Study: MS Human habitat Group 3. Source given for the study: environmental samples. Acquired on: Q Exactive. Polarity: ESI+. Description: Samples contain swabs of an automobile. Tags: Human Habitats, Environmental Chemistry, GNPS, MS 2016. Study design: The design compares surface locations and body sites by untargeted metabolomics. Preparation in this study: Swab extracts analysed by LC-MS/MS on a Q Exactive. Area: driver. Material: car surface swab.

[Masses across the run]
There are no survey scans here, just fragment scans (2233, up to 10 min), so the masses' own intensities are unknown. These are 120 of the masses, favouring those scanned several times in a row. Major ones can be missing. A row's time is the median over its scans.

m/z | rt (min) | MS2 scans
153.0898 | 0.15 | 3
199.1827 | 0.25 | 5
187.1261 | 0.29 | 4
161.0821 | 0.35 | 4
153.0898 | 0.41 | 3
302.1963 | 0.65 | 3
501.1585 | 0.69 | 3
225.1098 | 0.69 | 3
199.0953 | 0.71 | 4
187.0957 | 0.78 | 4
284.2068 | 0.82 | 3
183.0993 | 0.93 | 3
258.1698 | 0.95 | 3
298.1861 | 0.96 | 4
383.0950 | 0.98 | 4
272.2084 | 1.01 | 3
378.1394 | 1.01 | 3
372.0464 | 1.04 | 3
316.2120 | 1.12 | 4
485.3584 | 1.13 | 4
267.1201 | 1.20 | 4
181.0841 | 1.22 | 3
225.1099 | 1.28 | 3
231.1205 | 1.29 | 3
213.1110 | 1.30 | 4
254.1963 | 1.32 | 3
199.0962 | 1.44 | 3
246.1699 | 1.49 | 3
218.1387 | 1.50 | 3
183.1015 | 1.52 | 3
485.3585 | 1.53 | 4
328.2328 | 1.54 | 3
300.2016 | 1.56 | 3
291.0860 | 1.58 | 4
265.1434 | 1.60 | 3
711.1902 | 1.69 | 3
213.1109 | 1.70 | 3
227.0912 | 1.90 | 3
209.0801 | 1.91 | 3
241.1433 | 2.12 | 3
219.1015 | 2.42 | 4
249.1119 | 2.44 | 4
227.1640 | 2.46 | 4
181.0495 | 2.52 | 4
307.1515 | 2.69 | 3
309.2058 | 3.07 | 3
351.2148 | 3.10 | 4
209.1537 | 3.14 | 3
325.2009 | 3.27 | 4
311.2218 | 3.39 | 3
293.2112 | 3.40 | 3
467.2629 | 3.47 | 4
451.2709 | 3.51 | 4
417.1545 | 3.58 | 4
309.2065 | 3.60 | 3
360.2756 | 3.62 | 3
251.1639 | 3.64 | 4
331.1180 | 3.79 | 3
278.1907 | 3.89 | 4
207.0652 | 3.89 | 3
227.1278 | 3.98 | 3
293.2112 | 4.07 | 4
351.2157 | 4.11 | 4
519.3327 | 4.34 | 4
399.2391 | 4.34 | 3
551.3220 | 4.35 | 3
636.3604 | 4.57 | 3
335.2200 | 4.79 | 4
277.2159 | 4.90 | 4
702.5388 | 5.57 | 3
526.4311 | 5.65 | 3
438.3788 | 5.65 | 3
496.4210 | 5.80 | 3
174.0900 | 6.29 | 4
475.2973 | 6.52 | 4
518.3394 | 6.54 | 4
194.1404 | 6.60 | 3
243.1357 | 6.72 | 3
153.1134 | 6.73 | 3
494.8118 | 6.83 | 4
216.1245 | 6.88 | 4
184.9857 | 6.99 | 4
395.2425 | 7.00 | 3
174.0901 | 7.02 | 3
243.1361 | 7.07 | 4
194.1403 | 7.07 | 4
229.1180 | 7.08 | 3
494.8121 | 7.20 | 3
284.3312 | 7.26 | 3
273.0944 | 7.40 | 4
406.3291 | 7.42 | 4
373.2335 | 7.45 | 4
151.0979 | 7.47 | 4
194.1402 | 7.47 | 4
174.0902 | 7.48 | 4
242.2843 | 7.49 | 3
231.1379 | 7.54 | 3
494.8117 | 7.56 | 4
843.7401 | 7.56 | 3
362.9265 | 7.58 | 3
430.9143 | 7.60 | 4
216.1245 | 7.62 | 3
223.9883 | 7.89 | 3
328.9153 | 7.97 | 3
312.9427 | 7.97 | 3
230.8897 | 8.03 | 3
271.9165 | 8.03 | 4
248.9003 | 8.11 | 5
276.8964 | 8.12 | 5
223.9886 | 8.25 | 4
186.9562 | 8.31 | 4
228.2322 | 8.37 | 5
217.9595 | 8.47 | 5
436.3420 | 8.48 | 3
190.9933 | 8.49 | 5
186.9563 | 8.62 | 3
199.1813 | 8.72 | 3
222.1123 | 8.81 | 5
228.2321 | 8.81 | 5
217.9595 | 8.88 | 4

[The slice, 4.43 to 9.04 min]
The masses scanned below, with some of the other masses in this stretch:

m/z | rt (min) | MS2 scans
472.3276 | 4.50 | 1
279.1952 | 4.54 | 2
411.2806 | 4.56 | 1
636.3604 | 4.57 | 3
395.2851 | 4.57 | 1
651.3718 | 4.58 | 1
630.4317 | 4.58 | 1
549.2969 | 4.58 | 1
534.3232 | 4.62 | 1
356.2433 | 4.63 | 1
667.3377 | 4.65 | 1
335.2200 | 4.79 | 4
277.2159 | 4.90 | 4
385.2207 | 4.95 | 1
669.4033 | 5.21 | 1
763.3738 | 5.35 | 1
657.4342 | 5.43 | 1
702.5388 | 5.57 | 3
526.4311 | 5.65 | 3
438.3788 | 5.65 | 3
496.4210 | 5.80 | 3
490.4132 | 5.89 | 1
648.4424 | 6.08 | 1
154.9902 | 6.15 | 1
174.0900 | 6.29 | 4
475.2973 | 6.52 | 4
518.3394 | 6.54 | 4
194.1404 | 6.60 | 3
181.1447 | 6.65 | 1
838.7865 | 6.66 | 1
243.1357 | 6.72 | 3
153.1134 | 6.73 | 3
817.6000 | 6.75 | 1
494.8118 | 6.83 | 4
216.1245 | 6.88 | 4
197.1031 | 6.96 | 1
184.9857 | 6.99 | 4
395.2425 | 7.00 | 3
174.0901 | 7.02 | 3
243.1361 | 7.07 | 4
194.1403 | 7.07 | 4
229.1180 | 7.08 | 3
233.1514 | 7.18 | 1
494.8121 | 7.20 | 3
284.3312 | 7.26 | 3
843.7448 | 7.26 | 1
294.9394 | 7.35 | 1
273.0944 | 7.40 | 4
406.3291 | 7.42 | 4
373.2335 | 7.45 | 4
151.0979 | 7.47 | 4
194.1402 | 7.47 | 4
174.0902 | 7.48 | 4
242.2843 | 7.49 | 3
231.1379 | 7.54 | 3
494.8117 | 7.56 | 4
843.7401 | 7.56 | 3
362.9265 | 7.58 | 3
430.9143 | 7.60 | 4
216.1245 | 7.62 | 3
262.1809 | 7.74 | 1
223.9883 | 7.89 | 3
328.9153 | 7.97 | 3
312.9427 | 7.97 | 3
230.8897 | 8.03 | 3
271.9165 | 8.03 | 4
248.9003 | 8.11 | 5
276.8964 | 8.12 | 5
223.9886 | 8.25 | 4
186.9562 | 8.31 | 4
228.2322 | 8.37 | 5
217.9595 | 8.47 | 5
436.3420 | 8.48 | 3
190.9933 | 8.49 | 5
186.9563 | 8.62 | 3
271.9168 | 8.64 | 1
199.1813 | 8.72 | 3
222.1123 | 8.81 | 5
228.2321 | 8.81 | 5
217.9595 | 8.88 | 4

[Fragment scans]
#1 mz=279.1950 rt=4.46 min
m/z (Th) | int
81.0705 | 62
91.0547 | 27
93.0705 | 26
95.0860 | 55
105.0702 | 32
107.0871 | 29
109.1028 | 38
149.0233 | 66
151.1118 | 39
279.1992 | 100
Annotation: Tentative formulas, best first: C17H27O3+ 0.61. Under C17H27O3+: fragment formulas: 151.1118 C10H15O+, 105.0702 C8H9+, 95.0860 C7H11+, 93.0705 C7H9+, 91.0547 C7H7+, 81.0705 C6H9+. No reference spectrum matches.

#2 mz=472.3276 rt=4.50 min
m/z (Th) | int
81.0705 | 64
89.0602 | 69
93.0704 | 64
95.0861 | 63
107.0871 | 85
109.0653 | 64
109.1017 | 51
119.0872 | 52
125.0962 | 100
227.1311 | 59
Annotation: Ion formula probably C25H46NO7+. A better scan would help confirm this. Some main peaks are unassigned, so the spectrum may be mixed.

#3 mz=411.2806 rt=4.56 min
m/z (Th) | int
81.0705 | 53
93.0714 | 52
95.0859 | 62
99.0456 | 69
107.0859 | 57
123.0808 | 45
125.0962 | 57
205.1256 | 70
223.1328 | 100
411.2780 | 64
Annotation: Small ions: 107.0859 C8H11+, 95.0859 C7H11+, 81.0705 C6H9+. No formula scored well. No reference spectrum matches.

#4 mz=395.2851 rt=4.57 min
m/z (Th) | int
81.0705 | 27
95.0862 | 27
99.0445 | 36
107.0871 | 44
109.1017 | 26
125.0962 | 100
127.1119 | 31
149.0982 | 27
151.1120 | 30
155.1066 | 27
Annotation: Small ions: 151.1120 C10H15O+, 127.1119 C8H15O+, 109.1017 C8H13+, 99.0445 C5H7O2+, 95.0862 C7H11+, 81.0705 C6H9+. No formula scored well. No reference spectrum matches.

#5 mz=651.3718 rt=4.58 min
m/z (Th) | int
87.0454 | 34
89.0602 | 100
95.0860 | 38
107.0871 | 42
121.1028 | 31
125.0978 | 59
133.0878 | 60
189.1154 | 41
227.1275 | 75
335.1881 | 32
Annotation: Ion formula probably C30H60KO12+. Another ion of the same compound would help confirm this. Some main peaks are unassigned, so the spectrum may be mixed.

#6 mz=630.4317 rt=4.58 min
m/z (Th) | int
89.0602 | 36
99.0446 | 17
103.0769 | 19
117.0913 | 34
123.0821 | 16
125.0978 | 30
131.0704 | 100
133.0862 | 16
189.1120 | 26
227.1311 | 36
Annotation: Small ions: 133.0862 C6H13O3+, 131.0704 C6H11O3+, 117.0913 C6H13O2+, 99.0446 C5H7O2+, 89.0602 C4H9O2+. Commonly read as 133.0862 (polyethylene glycol unit), 89.0602 (polyethylene glycol unit), though other structures fit. No formula scored well. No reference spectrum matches.

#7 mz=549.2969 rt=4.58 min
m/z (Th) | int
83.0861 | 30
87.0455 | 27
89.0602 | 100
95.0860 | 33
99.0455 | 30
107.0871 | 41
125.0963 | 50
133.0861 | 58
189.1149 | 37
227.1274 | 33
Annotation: Small ions: 133.0861 C6H13O3+, 95.0860 C7H11+, 89.0602 C4H9O2+, 83.0861 C6H11+. Commonly read as 133.0861 (polyethylene glycol unit), 89.0602 (polyethylene glycol unit), though other structures fit. No formula scored well. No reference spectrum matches.

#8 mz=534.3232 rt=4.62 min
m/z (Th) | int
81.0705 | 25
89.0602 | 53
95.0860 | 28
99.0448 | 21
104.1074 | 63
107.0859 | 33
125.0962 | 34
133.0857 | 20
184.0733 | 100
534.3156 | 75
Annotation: Small ions: 107.0859 C8H11+, 104.1074 C5H14NO+, 99.0448 C5H7O2+, 95.0860 C7H11+, 89.0602 C4H9O2+, 81.0705 C6H9+. Commonly read as 104.1074 (choline), 89.0602 (polyethylene glycol unit), though other structures fit. No formula scored well. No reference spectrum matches.

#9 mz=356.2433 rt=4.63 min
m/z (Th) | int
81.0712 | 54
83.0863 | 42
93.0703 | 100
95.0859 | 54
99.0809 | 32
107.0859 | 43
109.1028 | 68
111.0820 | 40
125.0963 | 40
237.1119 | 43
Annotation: Ion formula probably C19H34NO5+.

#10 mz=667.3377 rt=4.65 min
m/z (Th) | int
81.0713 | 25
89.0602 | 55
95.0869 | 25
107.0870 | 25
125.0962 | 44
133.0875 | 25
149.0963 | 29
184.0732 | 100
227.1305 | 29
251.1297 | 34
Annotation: Small ions: 149.0963 C10H13O+, 89.0602 C4H9O2+. Commonly read as 89.0602 (polyethylene glycol unit), though other structures fit. No formula scored well. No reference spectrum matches.

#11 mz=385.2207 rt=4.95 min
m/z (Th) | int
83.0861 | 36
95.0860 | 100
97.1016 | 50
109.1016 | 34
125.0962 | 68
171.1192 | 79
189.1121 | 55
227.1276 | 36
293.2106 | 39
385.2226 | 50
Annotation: Ion formula probably C20H33O7+. A better scan would help confirm this.
Peaks:
  83.0861: C6H11+
  95.0860: C7H11+
  97.1016: C7H13+
  109.1016: C8H13+
  189.1121: C9H17O4+
  227.1276: C12H19O4+
  293.2106: C18H29O3+ loss of C2H4O4
  385.2226: C20H33O7+ precursor

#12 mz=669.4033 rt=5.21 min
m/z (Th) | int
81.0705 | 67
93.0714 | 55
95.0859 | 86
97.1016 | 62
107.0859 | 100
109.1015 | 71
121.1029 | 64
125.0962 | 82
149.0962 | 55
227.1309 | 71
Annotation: Small ions: 149.0962 C10H13O+, 109.1015 C8H13+, 107.0859 C8H11+, 97.1016 C7H13+, 95.0859 C7H11+, 81.0705 C6H9+. No formula scored well. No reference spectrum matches.

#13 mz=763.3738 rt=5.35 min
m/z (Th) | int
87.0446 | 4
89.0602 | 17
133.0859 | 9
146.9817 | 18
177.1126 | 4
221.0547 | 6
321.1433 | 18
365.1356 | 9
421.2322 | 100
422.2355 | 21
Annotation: Small ions: 133.0859 C6H13O3+, 89.0602 C4H9O2+. Commonly read as 89.0602 (polyethylene glycol unit), though other structures fit. No formula scored well. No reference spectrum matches.

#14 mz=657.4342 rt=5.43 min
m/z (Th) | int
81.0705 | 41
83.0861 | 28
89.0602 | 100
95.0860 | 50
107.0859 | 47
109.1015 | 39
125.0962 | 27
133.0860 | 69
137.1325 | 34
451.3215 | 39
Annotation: Tentative formulas, best first: C39H61O8+ 0.85. The first would be C39H60O8 as [M+H]+. Under C39H61O8+: fragment formulas: 451.3215 C30H43O3+, 137.1325 C10H17+, 109.1015 C8H13+, 107.0859 C8H11+, 95.0860 C7H11+, 83.0861 C6H11+, 81.0705 C6H9+. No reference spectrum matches.

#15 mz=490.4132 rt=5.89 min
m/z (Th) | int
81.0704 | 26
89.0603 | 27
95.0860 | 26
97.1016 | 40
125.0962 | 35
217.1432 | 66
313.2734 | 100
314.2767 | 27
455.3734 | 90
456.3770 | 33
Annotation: Small ions: 97.1016 C7H13+, 95.0860 C7H11+, 89.0603 C4H9O2+, 81.0704 C6H9+. Commonly read as 89.0603 (polyethylene glycol unit), though other structures fit. No formula scored well. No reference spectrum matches.

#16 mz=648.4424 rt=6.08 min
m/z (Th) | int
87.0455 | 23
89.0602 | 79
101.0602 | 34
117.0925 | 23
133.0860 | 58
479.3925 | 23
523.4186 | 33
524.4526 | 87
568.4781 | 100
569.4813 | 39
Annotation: Neutral losses: HPO3 to 568.4781. Small ions: 133.0860 C6H13O3+, 101.0602 C5H9O2+, 89.0602 C4H9O2+. Commonly read as 133.0860 (polyethylene glycol unit), 89.0602 (polyethylene glycol unit), though other structures fit. No formula scored well. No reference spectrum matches.

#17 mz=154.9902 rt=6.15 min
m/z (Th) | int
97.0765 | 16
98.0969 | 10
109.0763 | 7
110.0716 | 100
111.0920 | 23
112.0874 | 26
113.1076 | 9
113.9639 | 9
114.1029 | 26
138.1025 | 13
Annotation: No formula scored well. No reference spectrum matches.

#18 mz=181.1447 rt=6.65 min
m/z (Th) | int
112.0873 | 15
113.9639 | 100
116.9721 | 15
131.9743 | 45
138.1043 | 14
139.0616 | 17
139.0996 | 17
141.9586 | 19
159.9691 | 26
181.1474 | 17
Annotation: Ion formula probably C9H17N4+. The call may need more than this one scan. Some main peaks are unassigned, so the spectrum may be mixed.

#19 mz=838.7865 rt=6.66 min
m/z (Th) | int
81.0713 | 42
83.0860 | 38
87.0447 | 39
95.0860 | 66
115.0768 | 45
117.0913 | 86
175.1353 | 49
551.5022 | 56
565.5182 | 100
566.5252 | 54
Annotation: Precursor ion composition C52H104NO6+; no structure assigned.
Peaks:
  83.0860: C6H11+
  87.0447: C4H7O2+
  95.0860: C7H11+
  117.0913: C6H13O2+
  175.1353: C12H17N+•
  551.5022: C35H67O4+
  565.5182: C36H69O4+

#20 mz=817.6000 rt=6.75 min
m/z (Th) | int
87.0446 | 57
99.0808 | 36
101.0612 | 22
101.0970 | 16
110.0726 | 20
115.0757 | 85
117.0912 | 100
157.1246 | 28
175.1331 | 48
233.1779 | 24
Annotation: Small ions: 117.0912 C6H13O2+, 115.0757 C6H11O2+, 99.0808 C6H11O+, 87.0446 C4H7O2+. No formula scored well. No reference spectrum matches.

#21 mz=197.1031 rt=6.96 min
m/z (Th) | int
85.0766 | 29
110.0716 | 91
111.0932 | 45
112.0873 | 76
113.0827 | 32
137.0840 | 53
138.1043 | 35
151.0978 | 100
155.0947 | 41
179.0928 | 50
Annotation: C8H13N4O2+; most likely C8H12N4O2 as [M+H]+. No structure assigned.
Structure candidates for C8H12N4O2 [M+H]+, most likely first:
  2-acetamido-3-(1H-imidazol-5-yl)propanamide, CC(=O)NC(Cc1cnc[nH]1)C(N)=O: 9%
  N-acetyl-2-amino-3-(1H-imidazol-5-yl)propanamide, CC(=O)NC(=O)C(N)Cc1cnc[nH]1: 6%
  CC(=N)NC(Cc1cnc[nH]1)C(=O)O (in silico): 3%
  not listed: 82%
Peaks:
  85.0766: C4H9N2+
  110.0716: C5H8N3+ loss of C3H5NO2
  112.0873: C5H10N3+ loss of C3H3NO2
  113.0827: C4H9N4+ loss of C4H4O2
  151.0978: C7H11N4+ loss of CH2O2
  179.0928: C8H11N4O+ loss of H2O

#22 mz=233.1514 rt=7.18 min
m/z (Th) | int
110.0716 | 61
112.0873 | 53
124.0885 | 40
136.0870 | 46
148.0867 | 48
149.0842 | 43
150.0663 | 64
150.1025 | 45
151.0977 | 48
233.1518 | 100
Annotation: Ion formula probably C11H17N6+. Another ion of the same compound would help confirm this.

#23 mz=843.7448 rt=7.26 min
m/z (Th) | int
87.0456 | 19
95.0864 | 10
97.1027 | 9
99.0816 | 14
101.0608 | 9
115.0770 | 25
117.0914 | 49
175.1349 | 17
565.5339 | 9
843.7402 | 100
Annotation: C52H100NaO6+; most likely C52H100O6 as [M+Na]+. No structure assigned.

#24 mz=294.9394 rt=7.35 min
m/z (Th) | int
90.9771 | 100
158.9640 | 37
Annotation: Reads as salt cluster ion.

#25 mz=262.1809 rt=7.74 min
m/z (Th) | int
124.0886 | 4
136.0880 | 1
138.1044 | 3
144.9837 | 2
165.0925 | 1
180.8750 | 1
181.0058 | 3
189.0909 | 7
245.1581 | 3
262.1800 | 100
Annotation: Ion formula probably C16H24NO2+. A better scan would help confirm this.

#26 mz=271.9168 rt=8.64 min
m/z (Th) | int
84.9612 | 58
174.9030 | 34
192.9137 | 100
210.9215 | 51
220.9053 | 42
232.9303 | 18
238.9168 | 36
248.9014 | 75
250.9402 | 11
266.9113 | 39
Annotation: Reads as inorganic or metal-containing ion.

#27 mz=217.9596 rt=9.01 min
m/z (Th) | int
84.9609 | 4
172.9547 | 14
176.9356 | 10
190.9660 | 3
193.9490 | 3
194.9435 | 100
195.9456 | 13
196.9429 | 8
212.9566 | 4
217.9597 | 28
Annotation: Reads as inorganic or metal-containing ion.

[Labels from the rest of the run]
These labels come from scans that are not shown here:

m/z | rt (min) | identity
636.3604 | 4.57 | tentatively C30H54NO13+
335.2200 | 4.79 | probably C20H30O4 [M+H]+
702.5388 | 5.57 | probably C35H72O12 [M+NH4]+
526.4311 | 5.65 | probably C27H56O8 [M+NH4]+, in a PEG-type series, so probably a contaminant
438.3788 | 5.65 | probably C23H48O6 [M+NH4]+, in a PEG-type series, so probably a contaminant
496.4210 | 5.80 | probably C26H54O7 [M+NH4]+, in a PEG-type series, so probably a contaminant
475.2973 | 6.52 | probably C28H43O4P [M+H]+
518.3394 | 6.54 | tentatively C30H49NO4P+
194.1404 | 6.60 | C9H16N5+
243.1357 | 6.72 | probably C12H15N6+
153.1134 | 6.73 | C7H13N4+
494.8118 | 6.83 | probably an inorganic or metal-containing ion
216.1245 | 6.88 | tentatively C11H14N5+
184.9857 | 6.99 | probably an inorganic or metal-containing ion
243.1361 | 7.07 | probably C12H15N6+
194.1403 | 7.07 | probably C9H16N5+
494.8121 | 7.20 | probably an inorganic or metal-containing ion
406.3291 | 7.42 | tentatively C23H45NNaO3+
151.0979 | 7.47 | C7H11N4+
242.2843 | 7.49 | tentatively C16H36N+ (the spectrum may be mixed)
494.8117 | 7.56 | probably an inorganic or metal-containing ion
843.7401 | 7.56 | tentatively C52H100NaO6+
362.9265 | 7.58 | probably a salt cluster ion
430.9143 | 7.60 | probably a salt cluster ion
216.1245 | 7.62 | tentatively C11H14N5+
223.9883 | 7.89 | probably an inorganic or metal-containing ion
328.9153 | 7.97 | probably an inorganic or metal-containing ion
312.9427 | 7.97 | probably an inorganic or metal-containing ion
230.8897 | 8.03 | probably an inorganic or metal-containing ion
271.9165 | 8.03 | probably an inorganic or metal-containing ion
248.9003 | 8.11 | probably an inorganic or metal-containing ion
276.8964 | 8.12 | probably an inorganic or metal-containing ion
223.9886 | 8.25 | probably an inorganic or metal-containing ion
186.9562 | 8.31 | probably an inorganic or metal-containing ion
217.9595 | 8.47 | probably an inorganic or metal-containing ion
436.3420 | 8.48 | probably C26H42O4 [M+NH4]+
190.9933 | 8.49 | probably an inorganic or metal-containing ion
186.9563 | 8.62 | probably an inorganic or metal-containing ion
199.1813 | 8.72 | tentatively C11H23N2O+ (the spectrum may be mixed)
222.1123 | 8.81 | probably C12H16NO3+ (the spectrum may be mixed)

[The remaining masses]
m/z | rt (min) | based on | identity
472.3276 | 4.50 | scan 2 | tentatively C25H46NO7+ (the spectrum may be mixed)
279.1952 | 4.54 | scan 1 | unknown
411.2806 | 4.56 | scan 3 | unknown
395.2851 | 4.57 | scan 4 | unknown
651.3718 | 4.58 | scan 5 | tentatively C30H60KO12+ (the spectrum may be mixed)
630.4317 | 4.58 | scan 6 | unknown
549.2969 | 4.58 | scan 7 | unknown
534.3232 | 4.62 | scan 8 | unknown
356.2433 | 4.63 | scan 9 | tentatively C19H34NO5+
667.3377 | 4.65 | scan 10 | unknown
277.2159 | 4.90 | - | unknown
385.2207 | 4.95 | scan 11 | tentatively C20H33O7+
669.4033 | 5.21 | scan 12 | unknown
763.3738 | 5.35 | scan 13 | unknown
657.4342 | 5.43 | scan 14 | unknown
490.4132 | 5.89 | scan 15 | unknown
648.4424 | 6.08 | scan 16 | unknown
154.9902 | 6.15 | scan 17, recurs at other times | unknown (perhaps background, or a peak's tail)
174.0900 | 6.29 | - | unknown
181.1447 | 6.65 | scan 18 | tentatively C9H17N4+ (the spectrum may be mixed)
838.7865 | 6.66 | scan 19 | C52H104NO6+
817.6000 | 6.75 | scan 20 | unknown
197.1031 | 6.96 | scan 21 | probably C8H12N4O2 [M+H]+
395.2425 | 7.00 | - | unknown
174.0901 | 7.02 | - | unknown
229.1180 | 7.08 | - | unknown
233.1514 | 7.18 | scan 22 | tentatively C11H17N6+
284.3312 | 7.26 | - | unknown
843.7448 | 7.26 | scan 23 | probably C52H100O6 [M+Na]+
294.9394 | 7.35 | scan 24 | probably a salt cluster ion
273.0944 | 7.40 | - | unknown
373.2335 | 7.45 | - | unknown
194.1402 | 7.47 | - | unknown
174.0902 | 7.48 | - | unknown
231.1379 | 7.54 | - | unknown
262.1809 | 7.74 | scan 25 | tentatively C16H24NO2+
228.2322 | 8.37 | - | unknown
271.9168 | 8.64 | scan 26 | probably an inorganic or metal-containing ion
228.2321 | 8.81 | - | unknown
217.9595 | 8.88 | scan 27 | probably an inorganic or metal-containing ion